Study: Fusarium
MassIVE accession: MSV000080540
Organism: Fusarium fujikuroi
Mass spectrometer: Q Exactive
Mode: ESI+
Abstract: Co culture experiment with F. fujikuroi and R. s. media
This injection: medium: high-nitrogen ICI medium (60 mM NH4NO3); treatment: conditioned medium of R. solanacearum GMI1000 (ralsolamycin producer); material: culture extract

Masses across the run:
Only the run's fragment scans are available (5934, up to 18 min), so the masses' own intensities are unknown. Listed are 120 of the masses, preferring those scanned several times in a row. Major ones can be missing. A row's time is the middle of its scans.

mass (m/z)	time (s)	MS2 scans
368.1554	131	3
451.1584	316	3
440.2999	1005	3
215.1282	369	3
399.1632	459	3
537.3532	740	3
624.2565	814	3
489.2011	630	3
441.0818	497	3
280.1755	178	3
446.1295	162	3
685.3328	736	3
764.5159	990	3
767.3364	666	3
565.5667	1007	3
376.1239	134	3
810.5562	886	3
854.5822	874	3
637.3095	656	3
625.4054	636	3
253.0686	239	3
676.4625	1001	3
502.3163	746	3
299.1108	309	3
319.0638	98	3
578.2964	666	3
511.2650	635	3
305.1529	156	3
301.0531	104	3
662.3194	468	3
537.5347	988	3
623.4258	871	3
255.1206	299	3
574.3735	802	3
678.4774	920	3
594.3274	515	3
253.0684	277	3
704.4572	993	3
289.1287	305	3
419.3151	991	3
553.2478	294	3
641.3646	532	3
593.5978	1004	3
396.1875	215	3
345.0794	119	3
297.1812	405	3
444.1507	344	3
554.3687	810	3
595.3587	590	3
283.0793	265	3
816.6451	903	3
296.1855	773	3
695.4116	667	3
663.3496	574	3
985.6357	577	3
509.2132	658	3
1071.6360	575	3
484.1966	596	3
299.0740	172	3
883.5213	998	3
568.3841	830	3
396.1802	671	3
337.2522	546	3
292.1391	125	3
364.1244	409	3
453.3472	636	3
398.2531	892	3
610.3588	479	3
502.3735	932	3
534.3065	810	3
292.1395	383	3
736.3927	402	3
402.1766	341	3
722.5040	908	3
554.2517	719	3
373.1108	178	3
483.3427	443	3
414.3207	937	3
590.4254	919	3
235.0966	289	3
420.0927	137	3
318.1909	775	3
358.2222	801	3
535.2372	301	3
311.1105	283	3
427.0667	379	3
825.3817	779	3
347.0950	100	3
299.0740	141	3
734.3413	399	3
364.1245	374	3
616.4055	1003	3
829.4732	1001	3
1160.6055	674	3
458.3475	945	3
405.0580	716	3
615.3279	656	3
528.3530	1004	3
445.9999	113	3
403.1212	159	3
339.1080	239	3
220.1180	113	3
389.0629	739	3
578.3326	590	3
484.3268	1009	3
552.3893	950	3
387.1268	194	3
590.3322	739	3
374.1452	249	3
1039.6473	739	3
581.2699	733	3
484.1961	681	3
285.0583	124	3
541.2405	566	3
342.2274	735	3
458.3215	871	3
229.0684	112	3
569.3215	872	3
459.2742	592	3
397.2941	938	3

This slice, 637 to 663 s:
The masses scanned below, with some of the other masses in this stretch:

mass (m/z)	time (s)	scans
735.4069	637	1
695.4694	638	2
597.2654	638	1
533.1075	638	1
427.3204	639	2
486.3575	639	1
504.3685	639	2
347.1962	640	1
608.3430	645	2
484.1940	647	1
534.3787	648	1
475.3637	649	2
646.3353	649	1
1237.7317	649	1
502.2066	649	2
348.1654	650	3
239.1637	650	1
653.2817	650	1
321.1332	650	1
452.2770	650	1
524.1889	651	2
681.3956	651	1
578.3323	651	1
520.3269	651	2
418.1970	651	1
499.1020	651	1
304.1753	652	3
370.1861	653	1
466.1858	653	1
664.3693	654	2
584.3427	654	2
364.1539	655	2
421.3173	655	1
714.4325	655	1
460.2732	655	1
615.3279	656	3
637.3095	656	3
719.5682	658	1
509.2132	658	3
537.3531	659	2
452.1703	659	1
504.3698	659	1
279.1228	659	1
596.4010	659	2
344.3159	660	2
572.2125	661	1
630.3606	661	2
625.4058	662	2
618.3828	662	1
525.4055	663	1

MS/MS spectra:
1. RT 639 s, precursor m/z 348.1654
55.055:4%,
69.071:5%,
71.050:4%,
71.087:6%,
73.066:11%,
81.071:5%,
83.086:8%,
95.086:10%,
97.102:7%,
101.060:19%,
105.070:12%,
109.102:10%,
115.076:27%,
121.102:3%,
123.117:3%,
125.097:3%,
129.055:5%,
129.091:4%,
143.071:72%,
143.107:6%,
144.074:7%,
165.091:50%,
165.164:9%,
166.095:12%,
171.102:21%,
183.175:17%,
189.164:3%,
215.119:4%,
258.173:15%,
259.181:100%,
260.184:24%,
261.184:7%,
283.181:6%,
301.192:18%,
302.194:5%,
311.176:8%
Likely formula C15H22O8 ([M+NH4]+, ion C15H26NO8+). Estimated probability 0.72.
Fragment ions:
- 183.175: C12H23O+ (loss of C3H3NO7)
- 171.102: C9H15O3+ (loss of C6H11NO5)
- 165.164: C12H21+ (loss of C3H5NO8)
- 165.091: C10H13O2+ (loss of C5H13NO6)
- 143.107: C8H15O2+
- 129.055: C6H9O3+
- 115.076: C6H11O2+
- 109.102: C8H13+
- 105.070: C8H9+
- 101.060: C5H9O2+
- 97.102: C7H13+
- 95.086: C7H11+
- 83.086: C6H11+
- 81.071: C6H9+
- 73.066: C4H9O+
- 71.087: C5H11+
- 69.071: C5H9+

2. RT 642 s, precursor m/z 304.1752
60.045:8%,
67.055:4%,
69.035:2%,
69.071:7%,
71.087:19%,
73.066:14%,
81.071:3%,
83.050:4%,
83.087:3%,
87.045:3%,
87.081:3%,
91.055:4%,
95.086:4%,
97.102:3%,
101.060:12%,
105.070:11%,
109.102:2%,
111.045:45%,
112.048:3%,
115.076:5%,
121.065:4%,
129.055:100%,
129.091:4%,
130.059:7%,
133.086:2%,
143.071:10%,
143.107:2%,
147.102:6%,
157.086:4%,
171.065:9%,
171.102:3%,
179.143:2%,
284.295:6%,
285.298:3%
Likely formula C14H22O6 ([M+NH4]+, ion C14H26NO6+). Estimated probability 0.91.
Fragment ions:
- 171.065: C8H11O4+ (loss of C6H15NO2)
- 147.102: C7H15O3+ (loss of C7H11NO3)
- 129.055: C6H9O3+ (loss of C8H17NO3)
- 115.076: C6H11O2+ (loss of C8H15NO4)
- 111.045: C6H7O2+ (loss of C8H19NO4)
- 105.070: C8H9+
- 101.060: C5H9O2+
- 83.050: C5H7O+
- 73.066: C4H9O+
- 71.087: C5H11+
- 69.071: C5H9+
- 67.055: C5H7+

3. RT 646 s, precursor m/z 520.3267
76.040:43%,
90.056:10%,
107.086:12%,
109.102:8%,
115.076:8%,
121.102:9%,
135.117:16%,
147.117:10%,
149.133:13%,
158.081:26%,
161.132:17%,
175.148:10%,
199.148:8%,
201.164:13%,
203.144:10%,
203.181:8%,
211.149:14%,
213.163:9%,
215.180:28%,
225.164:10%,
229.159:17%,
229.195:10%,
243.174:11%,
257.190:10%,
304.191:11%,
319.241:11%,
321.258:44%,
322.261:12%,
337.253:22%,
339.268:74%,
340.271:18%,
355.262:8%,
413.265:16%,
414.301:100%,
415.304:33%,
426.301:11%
Likely formula C29H45NO7 ([M+H]+, ion C29H46NO7+). Estimated probability 0.80.
Possible structures for C29H45NO7 [M+H]+ (probability):
- 0.10 CC(=O)C(=O)OC1CCC2(C)C(CCC3C2CC(O)C2(C)C(C(C)CCC(=O)NCC(=O)O)CCC32)C1 (in silico)
- 0.90 other
Fragment ions:
- 426.301: C27H40NO3+ (loss of C2H6O4)
- 414.301: C26H40NO3+ (loss of C3H6O4)
- 339.268: C24H35O+ (loss of C5H11NO6)
- 337.253: C24H33O+ (loss of C5H13NO6)
- 321.258: C24H33+ (loss of C5H13NO7)
- 304.191: C18H26NO3+
- 257.190: C18H25O+
- 243.174: C17H23O+
- 229.159: C16H21O+
- 225.164: C17H21+
- 215.180: C16H23+
- 211.149: C16H19+
- 203.181: C15H23+
- 203.144: C14H19O+
- 201.164: C15H21+
- 199.148: C15H19+
- 175.148: C13H19+
- 161.132: C12H17+
- 158.081: C7H12NO3+
- 149.133: C11H17+
- 147.117: C11H15+
- 135.117: C10H15+
- 121.102: C9H13+
- 115.076: C6H11O2+
- 109.102: C8H13+
- 107.086: C8H11+
- 90.056: C3H8NO2+
- 76.040: C2H6NO2+

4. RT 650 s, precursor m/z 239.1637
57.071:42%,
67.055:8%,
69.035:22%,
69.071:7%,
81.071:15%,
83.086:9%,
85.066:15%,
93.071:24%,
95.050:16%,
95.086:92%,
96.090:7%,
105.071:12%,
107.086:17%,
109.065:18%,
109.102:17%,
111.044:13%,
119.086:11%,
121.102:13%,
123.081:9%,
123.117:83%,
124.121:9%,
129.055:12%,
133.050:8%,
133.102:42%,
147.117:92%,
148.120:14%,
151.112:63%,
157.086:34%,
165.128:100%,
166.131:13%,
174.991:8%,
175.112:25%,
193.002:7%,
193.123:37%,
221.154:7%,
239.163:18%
Composition C14H23O3+; not identified further. Estimated probability 1.00.
Fragment ions:
- 239.163: C14H23O3+ precursor
- 221.154: C14H21O2+ (loss of H2O)
- 193.123: C12H17O2+ (loss of C2H6O)
- 175.112: C12H15O+
- 165.128: C11H17O+ (loss of C3H6O2)
- 157.086: C8H13O3+ (loss of C6H10)
- 151.112: C10H15O+ (loss of C4H8O2)
- 147.117: C11H15+ (loss of C3H8O3)
- 133.102: C10H13+ (loss of C4H10O3)
- 129.055: C6H9O3+ (loss of C8H14)
- 123.117: C9H15+ (loss of C5H8O3)
- 123.081: C8H11O+ (loss of C6H12O2)
- 121.102: C9H13+ (loss of C5H10O3)
- 119.086: C9H11+ (loss of C5H12O3)
- 111.044: C6H7O2+ (loss of C8H16O)
- 109.102: C8H13+ (loss of C6H10O3)
- 109.065: C7H9O+ (loss of C7H14O2)
- 107.086: C8H11+ (loss of C6H12O3)
- 105.071: C8H9+ (loss of C6H14O3)
- 95.086: C7H11+ (loss of C7H12O3)
- 95.050: C6H7O+ (loss of C8H16O2)
- 93.071: C7H9+ (loss of C7H14O3)
- 85.066: C5H9O+ (loss of C9H14O2)
- 83.086: C6H11+ (loss of C8H12O3)
- 81.071: C6H9+ (loss of C8H14O3)
- 69.071: C5H9+ (loss of C9H14O3)
- 69.035: C4H5O+ (loss of C10H18O2)
- 67.055: C5H7+ (loss of C9H16O3)
- 57.071: C4H9+ (loss of C10H14O3)

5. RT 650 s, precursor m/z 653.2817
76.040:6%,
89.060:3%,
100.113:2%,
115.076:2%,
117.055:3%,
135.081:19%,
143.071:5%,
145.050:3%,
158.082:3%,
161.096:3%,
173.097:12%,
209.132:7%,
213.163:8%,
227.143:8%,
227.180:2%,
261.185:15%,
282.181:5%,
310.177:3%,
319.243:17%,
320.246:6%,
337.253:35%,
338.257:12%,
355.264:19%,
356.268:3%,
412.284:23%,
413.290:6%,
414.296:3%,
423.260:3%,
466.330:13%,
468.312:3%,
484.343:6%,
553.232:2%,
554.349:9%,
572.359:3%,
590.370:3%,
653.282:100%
Low-mass fragments fit 158.082 C7H12NO3+, 135.081 C9H11O+, 117.055 C5H9O3+, 115.076 C6H11O2+, 100.113 C6H14N+, 89.060 C4H9O2+, 76.040 C2H6NO2+.

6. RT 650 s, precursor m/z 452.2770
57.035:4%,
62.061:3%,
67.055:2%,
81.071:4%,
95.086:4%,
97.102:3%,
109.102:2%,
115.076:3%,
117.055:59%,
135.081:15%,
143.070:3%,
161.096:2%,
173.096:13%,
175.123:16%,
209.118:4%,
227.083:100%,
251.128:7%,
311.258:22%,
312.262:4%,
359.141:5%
Composition C21H43NO7P+; not identified further. Estimated probability 1.00. Class: Glycerophospholipids.
Fragment ions:
- 311.258: C19H35O3+ (loss of C2H8NO4P)
- 227.083: C11H16O3P+
- 209.118: C12H17O3+
- 173.096: C12H13O+
- 135.081: C9H11O+
- 117.055: C5H9O3+
- 95.086: C7H11+

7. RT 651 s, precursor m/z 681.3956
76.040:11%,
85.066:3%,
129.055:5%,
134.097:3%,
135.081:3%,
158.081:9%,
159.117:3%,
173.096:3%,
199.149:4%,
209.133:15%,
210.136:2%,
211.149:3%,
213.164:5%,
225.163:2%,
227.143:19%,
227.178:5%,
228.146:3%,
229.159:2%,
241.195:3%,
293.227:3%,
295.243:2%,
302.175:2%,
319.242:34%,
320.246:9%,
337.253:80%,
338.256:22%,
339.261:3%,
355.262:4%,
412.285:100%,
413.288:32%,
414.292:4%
Low-mass fragments fit 158.081 C7H12NO3+, 76.040 C2H6NO2+.

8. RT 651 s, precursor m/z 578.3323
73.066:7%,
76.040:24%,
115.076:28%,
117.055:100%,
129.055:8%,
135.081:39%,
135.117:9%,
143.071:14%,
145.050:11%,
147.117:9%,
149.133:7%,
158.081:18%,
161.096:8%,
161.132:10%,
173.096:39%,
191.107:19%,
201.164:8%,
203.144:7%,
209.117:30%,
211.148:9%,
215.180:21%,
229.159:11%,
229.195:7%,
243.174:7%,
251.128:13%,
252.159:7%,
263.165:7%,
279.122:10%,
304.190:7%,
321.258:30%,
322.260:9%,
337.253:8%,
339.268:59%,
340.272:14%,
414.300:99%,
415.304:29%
Likely formula C31H47NO9 ([M+H]+, ion C31H48NO9+). Estimated probability 0.82. Class: Steroids and steroid derivatives.
Fragment ions:
- 414.300: C26H40NO3+ (loss of C5H8O6)
- 339.268: C24H35O+
- 337.253: C24H33O+
- 321.258: C24H33+
- 279.122: C15H19O5+
- 263.165: C16H23O3+
- 251.128: C14H19O4+
- 229.159: C16H21O+
- 215.180: C16H23+
- 211.148: C16H19+
- 209.117: C12H17O3+
- 203.144: C14H19O+
- 201.164: C15H21+
- 191.107: C12H15O2+
- 173.096: C12H13O+
- 161.132: C12H17+
- 161.096: C11H13O+
- 158.081: C7H12NO3+
- 149.133: C11H17+
- 147.117: C11H15+
- 145.050: C6H9O4+
- 135.117: C10H15+
- 135.081: C9H11O+
- 129.055: C6H9O3+
- 117.055: C5H9O3+
- 115.076: C6H11O2+
- 76.040: C2H6NO2+
- 73.066: C4H9O+

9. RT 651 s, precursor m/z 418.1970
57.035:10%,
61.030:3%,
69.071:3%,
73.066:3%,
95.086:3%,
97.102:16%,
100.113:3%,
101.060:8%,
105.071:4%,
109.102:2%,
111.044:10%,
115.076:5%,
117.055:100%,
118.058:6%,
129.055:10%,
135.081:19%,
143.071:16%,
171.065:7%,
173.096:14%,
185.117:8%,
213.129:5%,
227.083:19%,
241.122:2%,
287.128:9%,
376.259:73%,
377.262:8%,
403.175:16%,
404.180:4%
Ion formula probably C21H28N3O6+. Estimated probability 0.56.
Fragment ions:
- 403.175: C20H25N3O6+•
- 287.128: C17H19O4+ (loss of C4H9N3O2)
- 185.117: C10H17O3+
- 173.096: C12H13O+
- 171.065: C8H11O4+
- 135.081: C9H11O+
- 129.055: C6H9O3+
- 117.055: C5H9O3+
- 115.076: C6H11O2+
- 111.044: C6H7O2+
- 101.060: C5H9O2+
- 97.102: C7H13+
- 57.035: C3H5O+

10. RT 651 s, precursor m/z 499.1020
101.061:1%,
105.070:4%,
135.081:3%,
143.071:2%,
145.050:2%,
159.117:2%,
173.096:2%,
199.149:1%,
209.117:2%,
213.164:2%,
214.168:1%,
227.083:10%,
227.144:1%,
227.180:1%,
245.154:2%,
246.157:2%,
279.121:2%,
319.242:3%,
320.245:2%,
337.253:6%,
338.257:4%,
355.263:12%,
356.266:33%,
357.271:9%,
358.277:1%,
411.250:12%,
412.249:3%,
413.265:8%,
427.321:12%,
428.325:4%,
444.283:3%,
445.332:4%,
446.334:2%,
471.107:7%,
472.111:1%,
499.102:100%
Low-mass fragments fit 159.117 C12H15+, 135.081 C9H11O+, 105.070 C8H9+.

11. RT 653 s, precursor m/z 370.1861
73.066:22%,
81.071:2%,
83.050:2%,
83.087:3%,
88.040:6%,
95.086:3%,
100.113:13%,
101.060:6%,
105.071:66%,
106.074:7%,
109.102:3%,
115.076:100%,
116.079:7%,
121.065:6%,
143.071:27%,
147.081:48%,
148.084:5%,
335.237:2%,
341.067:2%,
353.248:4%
Tentative formulas, best first: C18H28NO7+ 0.69. Assuming C18H28NO7+: fragments: 147.081 C10H11O+, 121.065 C8H9O+, 115.076 C6H11O2+, 105.071 C8H9+, 101.060 C5H9O2+, 73.066 C4H9O+.

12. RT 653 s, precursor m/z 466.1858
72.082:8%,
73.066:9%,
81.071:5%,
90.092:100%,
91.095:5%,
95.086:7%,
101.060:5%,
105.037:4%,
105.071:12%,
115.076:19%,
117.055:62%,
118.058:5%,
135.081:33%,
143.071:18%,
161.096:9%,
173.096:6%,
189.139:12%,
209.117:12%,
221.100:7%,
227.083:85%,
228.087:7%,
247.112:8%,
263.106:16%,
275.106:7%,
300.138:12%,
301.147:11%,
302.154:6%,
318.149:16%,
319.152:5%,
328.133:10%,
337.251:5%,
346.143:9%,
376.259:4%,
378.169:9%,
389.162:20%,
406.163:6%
Ion formula probably C26H28NO7+. Estimated probability 0.61.
Fragment ions:
- 389.162: C21H25O7+ (loss of C5H3N)
- 328.133: C22H18NO2+ (loss of C4H10O5)
- 318.149: C21H20NO2+ (loss of C5H8O5)
- 302.154: C21H20NO+ (loss of C5H8O6)
- 301.147: C21H19NO+•
- 300.138: C21H18NO+ (loss of C5H10O6)
- 263.106: C18H15O2+
- 247.112: C18H15O+
- 209.117: C12H17O3+
- 173.096: C12H13O+
- 161.096: C11H13O+
- 135.081: C9H11O+
- 117.055: C5H9O3+
- 115.076: C6H11O2+
- 105.071: C8H9+
- 101.060: C5H9O2+
- 95.086: C7H11+
- 90.092: C4H12NO+
- 81.071: C6H9+
- 73.066: C4H9O+
- 72.082: C4H10N+

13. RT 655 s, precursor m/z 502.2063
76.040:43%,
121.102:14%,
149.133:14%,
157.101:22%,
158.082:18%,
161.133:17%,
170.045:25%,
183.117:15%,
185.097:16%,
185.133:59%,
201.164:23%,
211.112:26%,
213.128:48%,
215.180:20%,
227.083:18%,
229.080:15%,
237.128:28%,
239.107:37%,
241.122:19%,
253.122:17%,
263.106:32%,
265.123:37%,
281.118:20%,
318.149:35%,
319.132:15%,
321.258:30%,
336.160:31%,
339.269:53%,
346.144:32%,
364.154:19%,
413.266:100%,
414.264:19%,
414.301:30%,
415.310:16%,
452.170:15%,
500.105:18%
Likely formula C26H31NO9 ([M+H]+, ion C26H32NO9+). Estimated probability 0.80.
Fragment ions:
- 452.170: C25H26NO7+
- 364.154: C22H22NO4+ (loss of C4H10O5)
- 346.144: C19H22O6+•
- 336.160: C21H22NO3+ (loss of C5H10O6)
- 318.149: C21H20NO2+ (loss of C5H12O7)
- 281.118: C18H17O3+
- 265.123: C18H17O2+
- 263.106: C18H15O2+
- 253.122: C17H17O2+
- 241.122: C16H17O2+
- 239.107: C16H15O2+
- 237.128: C17H17O+
- 215.180: C16H23+
- 213.128: C15H17O+
- 211.112: C15H15O+
- 201.164: C15H21+
- 185.133: C14H17+
- 185.097: C13H13O+
- 183.117: C14H15+
- 170.045: C7H8NO4+
- 161.133: C12H17+
- 158.082: C7H12NO3+
- 157.101: C12H13+
- 149.133: C11H17+
- 121.102: C9H13+
- 76.040: C2H6NO2+

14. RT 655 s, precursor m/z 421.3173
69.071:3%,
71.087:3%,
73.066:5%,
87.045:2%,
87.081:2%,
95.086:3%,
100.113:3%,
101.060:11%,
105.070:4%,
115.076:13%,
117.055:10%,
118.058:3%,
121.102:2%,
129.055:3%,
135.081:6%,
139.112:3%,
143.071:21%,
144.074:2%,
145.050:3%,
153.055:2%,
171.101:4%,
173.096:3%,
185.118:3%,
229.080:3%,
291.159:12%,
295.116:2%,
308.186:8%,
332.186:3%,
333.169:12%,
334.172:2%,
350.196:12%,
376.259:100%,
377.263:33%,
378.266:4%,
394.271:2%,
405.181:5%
Low-mass fragments fit 135.081 C9H11O+, 117.055 C5H9O3+, 115.076 C6H11O2+, 101.060 C5H9O2+.

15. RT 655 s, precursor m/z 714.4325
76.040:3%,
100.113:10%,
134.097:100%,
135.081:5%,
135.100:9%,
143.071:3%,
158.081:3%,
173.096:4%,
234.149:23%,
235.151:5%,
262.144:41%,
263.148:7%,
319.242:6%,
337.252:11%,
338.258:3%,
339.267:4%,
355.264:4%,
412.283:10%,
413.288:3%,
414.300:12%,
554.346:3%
Low-mass fragments fit 135.081 C9H11O+, 134.097 C9H12N+, 100.113 C6H14N+.

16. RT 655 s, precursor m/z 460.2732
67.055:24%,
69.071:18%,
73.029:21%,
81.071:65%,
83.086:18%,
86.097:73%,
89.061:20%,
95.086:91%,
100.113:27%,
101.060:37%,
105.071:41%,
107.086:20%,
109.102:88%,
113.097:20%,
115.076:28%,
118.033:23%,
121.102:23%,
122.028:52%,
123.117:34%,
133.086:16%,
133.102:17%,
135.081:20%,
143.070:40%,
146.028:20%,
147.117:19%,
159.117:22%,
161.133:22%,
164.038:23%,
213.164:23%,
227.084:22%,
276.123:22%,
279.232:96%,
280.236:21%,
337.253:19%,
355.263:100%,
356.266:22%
Low-mass fragments fit 161.133 C12H17+, 159.117 C12H15+, 147.117 C11H15+, 135.081 C9H11O+, 133.102 C10H13+, 133.086 C6H13O3+, 123.117 C9H15+, 121.102 C9H13+, 115.076 C6H11O2+, 113.097 C7H13O+, 109.102 C8H13+, 107.086 C8H11+, 105.071 C8H9+, 101.060 C5H9O2+, 100.113 C6H14N+, 95.086 C7H11+, 89.061 C4H9O2+, 86.097 C5H12N+, 83.086 C6H11+, 81.071 C6H9+, 67.055 C5H7+. Often a marker: 133.086 (polyethylene glycol unit), 89.061 (polyethylene glycol unit), 86.097 (leucine or isoleucine immonium); isomers are possible.

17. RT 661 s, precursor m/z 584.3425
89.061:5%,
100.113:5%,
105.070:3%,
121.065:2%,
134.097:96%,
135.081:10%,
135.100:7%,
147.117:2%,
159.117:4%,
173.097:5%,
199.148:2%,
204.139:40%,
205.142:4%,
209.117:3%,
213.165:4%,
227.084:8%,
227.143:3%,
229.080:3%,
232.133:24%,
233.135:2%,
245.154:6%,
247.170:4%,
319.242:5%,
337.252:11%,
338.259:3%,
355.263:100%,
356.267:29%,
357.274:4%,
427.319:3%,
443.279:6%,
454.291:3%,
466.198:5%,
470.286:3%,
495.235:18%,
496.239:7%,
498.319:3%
Ion formula probably C30H50NO10+. Estimated probability 0.50.
Fragment ions:
- 443.279: C27H39O5+
- 355.263: C24H35O2+
- 319.242: C24H31+
- 245.154: C16H21O2+
- 232.133: C14H18NO2+
- 204.139: C13H18NO+
- 173.097: C12H13O+
- 135.081: C9H11O+
- 89.061: C4H9O2+

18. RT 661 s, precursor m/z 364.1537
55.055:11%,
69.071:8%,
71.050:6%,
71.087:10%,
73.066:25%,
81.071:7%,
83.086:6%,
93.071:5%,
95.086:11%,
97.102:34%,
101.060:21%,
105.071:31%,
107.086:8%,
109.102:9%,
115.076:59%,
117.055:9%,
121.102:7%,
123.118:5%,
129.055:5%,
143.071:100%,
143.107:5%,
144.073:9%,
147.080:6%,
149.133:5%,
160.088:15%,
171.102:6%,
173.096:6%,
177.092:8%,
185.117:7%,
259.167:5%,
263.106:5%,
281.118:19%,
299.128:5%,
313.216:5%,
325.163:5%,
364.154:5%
Ion formula probably C22H22NO4+. A better scan would help confirm this. Estimated probability 0.82.
Fragment ions:
- 364.154: C22H22NO4+ precursor
- 299.128: C18H19O4+ (loss of C4H3N)
- 281.118: C18H17O3+ (loss of C4H5NO)
- 177.092: C11H13O2+ (loss of C11H9NO2)
- 173.096: C12H13O+ (loss of C10H9NO3)
- 171.102: C9H15O3+ (loss of C13H7NO)
- 160.088: C11H12O+•
- 147.080: C10H11O+
- 143.107: C8H15O2+
- 129.055: C6H9O3+
- 123.118: C9H15+
- 121.102: C9H13+
- 117.055: C5H9O3+
- 115.076: C6H11O2+
- 109.102: C8H13+
- 107.086: C8H11+
- 105.071: C8H9+
- 101.060: C5H9O2+
- 97.102: C7H13+
- 95.086: C7H11+
- 93.071: C7H9+
- 83.086: C6H11+
- 81.071: C6H9+
- 73.066: C4H9O+
- 71.087: C5H11+
- 71.050: C4H7O+
- 69.071: C5H9+
- 55.055: C4H7+

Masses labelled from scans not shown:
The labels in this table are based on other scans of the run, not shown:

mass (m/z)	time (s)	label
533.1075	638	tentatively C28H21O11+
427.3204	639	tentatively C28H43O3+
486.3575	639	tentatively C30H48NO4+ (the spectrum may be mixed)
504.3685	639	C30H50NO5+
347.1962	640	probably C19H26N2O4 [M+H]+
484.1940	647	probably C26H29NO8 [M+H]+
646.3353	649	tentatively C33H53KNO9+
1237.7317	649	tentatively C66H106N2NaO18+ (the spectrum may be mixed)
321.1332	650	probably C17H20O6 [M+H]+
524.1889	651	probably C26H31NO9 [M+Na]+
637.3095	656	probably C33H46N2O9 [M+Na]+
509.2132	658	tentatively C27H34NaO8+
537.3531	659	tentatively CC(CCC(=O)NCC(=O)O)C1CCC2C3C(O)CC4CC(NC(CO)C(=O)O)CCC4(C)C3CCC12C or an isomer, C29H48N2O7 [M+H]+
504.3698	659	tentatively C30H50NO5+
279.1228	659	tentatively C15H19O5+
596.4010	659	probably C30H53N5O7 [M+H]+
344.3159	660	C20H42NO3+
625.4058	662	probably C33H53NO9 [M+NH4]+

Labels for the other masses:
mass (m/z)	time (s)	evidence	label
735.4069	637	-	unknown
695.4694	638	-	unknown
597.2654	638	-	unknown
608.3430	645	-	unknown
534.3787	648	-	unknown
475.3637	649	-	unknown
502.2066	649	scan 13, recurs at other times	probably C26H31NO9 [M+H]+ (perhaps background, or a peak's tail)
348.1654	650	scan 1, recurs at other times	probably C15H22O8 [M+NH4]+ (perhaps background, or a peak's tail)
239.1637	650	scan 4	C14H23O3+
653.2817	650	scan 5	unknown
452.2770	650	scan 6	C21H43NO7P+
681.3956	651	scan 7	unknown
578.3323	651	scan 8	probably C31H47NO9 [M+H]+
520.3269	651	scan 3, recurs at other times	probably C29H45NO7 [M+H]+ (perhaps background, or a peak's tail)
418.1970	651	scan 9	tentatively C21H28N3O6+
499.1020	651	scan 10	unknown
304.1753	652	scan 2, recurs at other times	probably C14H22O6 [M+NH4]+ (perhaps background, or a peak's tail)
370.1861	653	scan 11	unknown
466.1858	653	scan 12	tentatively C26H28NO7+
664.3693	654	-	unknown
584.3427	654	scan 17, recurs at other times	tentatively C30H50NO10+ (perhaps background, or a peak's tail)
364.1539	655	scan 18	tentatively C22H22NO4+
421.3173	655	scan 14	unknown
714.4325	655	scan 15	unknown
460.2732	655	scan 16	unknown
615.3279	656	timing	probably [M+H]+ of the molecule that gives 637.3095 (C33H46N2O9)
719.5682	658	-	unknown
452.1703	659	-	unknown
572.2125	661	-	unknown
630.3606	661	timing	probably [M+Na]+ of the molecule that gives 625.4058 (C33H53NO9)
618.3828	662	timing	probably [M+Na]+ of the molecule that gives 596.4010 (C30H53N5O7)
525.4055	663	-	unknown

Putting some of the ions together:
- At 656 s, 2 masses probably come from one molecule, C33H46N2O9: 637.3095 [M+Na]+ and 615.3279 [M+H]+.
- At 659 s, 2 masses probably come from one molecule, C30H53N5O7: 596.4010 [M+H]+ and 618.3828 [M+Na]+.
- At 662 s, 2 masses probably come from one molecule, C33H53NO9: 625.4058 [M+NH4]+ and 630.3606 [M+Na]+.